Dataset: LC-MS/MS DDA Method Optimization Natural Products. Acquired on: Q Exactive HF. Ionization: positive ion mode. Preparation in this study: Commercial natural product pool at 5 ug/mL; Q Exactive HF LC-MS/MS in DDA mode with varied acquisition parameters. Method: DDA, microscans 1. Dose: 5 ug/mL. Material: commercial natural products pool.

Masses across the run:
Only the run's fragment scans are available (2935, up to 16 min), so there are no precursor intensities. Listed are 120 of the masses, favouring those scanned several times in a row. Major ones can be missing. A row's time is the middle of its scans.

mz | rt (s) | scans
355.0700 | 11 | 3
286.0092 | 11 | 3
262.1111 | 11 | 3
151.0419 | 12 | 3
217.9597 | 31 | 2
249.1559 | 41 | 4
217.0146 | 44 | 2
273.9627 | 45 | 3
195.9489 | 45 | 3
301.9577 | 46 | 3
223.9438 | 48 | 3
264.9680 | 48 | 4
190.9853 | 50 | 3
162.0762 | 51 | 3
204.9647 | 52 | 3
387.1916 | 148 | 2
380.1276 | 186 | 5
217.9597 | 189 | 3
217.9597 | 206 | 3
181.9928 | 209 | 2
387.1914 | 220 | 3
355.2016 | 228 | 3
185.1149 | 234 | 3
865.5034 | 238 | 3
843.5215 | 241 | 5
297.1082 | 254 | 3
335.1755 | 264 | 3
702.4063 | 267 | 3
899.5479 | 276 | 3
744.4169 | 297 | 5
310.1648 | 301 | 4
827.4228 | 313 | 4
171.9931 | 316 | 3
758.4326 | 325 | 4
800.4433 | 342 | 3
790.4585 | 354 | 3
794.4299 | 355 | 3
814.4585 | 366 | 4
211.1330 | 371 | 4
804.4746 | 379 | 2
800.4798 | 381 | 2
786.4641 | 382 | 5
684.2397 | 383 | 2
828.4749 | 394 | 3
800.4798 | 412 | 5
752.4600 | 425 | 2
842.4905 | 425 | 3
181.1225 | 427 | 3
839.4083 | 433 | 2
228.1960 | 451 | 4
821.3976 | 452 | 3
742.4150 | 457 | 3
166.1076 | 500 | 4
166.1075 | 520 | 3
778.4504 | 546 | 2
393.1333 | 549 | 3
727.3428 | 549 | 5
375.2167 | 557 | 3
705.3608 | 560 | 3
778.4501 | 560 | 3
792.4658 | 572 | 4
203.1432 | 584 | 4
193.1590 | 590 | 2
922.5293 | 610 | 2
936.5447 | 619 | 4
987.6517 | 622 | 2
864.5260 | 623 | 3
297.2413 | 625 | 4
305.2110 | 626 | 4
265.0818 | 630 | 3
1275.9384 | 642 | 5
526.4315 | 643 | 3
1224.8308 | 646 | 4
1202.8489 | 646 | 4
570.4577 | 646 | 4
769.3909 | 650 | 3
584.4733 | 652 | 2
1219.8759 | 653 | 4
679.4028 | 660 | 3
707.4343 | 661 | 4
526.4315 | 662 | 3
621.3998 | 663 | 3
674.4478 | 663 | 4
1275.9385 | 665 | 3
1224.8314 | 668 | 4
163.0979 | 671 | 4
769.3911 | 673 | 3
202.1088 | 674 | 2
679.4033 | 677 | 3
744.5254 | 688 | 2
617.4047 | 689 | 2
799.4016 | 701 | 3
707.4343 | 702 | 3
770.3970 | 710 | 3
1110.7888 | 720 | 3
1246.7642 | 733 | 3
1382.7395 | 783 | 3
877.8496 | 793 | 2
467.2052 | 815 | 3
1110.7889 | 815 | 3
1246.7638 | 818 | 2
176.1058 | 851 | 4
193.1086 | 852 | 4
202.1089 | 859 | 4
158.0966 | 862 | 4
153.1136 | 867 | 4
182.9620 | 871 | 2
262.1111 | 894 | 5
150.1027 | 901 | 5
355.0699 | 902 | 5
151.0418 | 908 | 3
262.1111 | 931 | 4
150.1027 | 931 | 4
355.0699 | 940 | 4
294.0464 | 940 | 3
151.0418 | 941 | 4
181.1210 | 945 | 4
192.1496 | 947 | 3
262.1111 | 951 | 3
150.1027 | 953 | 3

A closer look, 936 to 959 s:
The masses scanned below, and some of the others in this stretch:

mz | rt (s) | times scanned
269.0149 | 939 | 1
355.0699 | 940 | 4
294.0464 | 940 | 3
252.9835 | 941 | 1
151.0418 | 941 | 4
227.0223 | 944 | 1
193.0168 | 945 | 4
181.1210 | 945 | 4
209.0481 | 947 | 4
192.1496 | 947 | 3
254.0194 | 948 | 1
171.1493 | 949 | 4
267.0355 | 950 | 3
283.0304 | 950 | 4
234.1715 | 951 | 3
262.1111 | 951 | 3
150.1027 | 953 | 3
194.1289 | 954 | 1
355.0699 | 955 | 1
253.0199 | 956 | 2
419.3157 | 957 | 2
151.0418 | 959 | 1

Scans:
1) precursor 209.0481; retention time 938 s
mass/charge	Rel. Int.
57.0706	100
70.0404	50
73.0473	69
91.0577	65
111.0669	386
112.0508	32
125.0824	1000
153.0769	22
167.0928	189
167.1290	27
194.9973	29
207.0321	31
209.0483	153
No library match. No confident formula. By mass alone: 111.0669 C4H7N4+, 70.0404 C2H4N3+.

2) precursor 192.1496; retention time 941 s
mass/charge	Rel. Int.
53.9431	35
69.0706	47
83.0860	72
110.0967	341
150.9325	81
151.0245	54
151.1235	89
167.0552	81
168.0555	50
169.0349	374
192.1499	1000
Tentative composition C11H18N3+.

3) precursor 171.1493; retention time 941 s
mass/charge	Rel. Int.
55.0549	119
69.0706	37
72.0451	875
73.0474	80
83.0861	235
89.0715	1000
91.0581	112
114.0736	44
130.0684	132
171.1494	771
Ion C9H19N2O+, likely [M+H]+ of C9H18N2O; structure open. (p = 0.89).
Peak assignments:
- m/z 55.0549 C4H7+
- m/z 72.0451 C3H6NO+
- m/z 83.0861 C6H11+
- m/z 89.0715 C3H9N2O+
- m/z 171.1494 precursor
Ranked candidates for C9H18N2O [M+H]+:
- 3-Cyclohexyl-1,1-dimethylurea, CN(C)C(=O)NC1CCCCC1: 15%
- none of these: 85%

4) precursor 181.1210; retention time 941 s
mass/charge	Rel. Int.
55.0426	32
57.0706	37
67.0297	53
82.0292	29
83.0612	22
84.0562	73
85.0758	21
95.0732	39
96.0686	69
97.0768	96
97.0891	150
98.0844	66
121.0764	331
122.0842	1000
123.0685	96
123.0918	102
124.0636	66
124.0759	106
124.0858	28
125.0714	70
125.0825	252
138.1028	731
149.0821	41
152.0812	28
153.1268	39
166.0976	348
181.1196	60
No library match. No confident formula. By mass alone: 166.0976 C8H12N3O+, 138.1028 C7H12N3+, 125.0825 C5H9N4+, 125.0714 C6H9N2O+, 124.0759 C7H10NO+, 123.0918 C7H11N2+, 121.0764 C7H9N2+, 84.0562 C3H6N3+.

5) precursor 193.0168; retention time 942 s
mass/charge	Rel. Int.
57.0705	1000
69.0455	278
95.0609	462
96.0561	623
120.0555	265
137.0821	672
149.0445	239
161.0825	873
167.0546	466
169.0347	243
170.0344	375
Probably not a sample metabolite as such: magnesium adduct ion, MgC8H9O2S+. This scan alone may not settle the call. (p = 0.92)

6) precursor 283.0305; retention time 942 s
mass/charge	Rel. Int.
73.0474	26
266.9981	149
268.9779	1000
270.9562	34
Likely inorganic or metal-containing ion. (p = 0.80)

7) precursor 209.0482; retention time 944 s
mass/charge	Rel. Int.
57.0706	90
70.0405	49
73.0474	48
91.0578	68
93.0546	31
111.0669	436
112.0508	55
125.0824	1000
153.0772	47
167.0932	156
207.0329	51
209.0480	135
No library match. No confident formula. By mass alone: 111.0669 C4H7N4+.

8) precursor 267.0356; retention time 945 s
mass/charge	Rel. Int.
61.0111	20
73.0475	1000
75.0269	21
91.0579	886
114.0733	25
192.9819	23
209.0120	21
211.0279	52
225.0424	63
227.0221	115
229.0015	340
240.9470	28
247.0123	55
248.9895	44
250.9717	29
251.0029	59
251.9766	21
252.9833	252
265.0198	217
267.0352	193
Likely metal adduct ion. This scan alone may not settle the call. (p = 0.95)

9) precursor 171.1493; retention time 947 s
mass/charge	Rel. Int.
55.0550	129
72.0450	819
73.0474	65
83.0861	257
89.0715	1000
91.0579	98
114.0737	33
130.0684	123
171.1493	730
Ion C9H19N2O+, likely [M+H]+ of C9H18N2O; structure open. (p = 0.89).
Peak assignments:
- m/z 55.0550 C4H7+
- m/z 72.0450 C3H6NO+
- m/z 83.0861 C6H11+
- m/z 89.0715 C3H9N2O+
- m/z 171.1493 precursor
Ranked candidates for C9H18N2O [M+H]+:
- 3-Cyclohexyl-1,1-dimethylurea, CN(C)C(=O)NC1CCCCC1: 15%
- none of these: 85%

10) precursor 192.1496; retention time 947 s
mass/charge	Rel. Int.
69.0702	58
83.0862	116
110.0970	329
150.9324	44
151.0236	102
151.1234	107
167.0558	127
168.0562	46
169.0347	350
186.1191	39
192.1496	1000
Tentative composition C11H18N3+.

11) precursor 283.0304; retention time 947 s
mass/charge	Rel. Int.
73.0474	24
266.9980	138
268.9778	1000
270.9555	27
Likely inorganic or metal-containing ion. (p = 0.80)

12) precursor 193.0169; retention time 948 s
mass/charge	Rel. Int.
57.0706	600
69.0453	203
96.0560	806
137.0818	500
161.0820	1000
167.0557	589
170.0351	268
Probably not a sample metabolite as such: magnesium adduct ion, MgC8H9O2S+. This scan alone may not settle the call. (p = 0.92)

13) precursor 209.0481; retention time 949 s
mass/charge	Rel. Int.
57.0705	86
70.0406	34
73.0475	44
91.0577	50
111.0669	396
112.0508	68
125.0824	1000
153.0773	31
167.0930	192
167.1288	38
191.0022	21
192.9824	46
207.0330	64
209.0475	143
Likely metal adduct ion. This scan alone may not settle the call. (p = 0.95)

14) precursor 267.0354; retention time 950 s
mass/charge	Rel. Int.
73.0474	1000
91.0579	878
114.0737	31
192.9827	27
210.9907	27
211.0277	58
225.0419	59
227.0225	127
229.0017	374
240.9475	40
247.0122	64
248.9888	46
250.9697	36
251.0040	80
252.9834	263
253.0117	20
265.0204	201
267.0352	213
Likely metal adduct ion. This scan alone may not settle the call. (p = 0.95)

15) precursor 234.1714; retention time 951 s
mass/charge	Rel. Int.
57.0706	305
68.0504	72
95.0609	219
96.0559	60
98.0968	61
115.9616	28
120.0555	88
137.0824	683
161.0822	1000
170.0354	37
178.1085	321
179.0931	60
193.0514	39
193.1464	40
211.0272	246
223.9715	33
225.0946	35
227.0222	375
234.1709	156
Ion C12H20N5+, likely [M+H]+ of C12H19N5; structure open. (p = 0.75).
Peak assignments:
- m/z 57.0706 C4H9+
- m/z 68.0504 C4H6N+
- m/z 95.0609 C5H7N2+
- m/z 96.0559 C4H6N3+
- m/z 98.0968 C6H12N+
- m/z 120.0555 C6H6N3+
- m/z 137.0824 C6H9N4+
- m/z 161.0822 C8H9N4+
- m/z 178.1085 C8H12N5+
- m/z 234.1709 precursor

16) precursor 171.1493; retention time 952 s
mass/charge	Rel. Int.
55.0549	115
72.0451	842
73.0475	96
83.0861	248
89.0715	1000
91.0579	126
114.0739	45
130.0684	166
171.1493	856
Ion C9H19N2O+, likely [M+H]+ of C9H18N2O; structure open. (p = 0.88).
Peak assignments:
- m/z 55.0549 C4H7+
- m/z 72.0451 C3H6NO+
- m/z 83.0861 C6H11+
- m/z 89.0715 C3H9N2O+
- m/z 171.1493 precursor
Ranked candidates for C9H18N2O [M+H]+:
- 3-Cyclohexyl-1,1-dimethylurea, CN(C)C(=O)NC1CCCCC1: 15%
- none of these: 85%

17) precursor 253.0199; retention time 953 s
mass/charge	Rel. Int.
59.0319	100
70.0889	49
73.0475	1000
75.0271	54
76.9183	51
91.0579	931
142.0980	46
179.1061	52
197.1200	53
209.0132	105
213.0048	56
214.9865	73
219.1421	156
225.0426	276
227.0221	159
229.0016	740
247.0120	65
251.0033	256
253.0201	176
Probably not a sample metabolite as such: iron adduct ion, FeC7H17O4S+. (p = 0.92)

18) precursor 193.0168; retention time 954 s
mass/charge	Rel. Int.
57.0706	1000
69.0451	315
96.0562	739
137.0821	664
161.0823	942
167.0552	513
Probably not a sample metabolite as such: magnesium adduct ion, MgC8H9O2S+. This scan alone may not settle the call. (p = 0.92)

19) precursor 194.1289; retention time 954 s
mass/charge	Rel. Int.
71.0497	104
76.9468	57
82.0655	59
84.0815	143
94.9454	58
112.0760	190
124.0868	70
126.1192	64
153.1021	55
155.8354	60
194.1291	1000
Composition C10H16N3O+; not identified further. (p = 0.99).
Peak assignments:
- m/z 71.0497 C4H7O+
- m/z 82.0655 C5H8N+
- m/z 84.0815 C5H10N+
- m/z 112.0760 C6H10NO+
- m/z 124.0868 C6H10N3+
- m/z 153.1021 C8H13N2O+
- m/z 194.1291 precursor

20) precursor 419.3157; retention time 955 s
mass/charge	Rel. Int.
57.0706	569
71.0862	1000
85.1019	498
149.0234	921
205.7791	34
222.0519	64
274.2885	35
Ion C26H43O4+, likely [M+H]+ of C26H42O4; structure open. (p = 0.98). Likely class: Benzene and substituted derivatives.
Peak assignments:
- m/z 57.0706 C4H9+
- m/z 71.0862 C5H11+
- m/z 85.1019 C6H13+
- m/z 149.0234 C8H5O3+

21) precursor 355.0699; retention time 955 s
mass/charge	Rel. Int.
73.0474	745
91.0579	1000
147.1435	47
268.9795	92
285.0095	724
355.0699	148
Likely siloxane background ion. (p = 0.95)

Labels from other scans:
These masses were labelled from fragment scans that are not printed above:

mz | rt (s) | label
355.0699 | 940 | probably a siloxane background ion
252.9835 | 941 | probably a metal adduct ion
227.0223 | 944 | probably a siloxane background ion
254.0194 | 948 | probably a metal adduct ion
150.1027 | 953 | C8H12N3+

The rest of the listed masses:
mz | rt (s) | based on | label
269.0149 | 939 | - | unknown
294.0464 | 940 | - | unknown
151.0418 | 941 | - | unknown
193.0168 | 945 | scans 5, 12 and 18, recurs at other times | probably a magnesium adduct ion (perhaps background, or a peak's tail)
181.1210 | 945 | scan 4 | unknown
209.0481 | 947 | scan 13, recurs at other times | probably a metal adduct ion (perhaps background, or a peak's tail)
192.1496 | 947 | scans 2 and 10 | tentatively C11H18N3+
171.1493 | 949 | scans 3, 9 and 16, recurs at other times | probably C9H18N2O [M+H]+ (perhaps background, or a peak's tail)
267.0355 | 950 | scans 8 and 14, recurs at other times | probably a metal adduct ion (perhaps background, or a peak's tail)
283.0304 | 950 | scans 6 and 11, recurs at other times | probably an inorganic or metal-containing ion (perhaps background, or a peak's tail)
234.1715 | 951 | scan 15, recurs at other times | probably C12H19N5 [M+H]+ (perhaps background, or a peak's tail)
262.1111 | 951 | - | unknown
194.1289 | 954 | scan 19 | C10H16N3O+
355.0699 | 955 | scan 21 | probably a siloxane background ion
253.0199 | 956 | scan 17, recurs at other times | probably an iron adduct ion (perhaps background, or a peak's tail)
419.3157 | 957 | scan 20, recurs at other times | probably C26H42O4 [M+H]+ (perhaps background, or a peak's tail)
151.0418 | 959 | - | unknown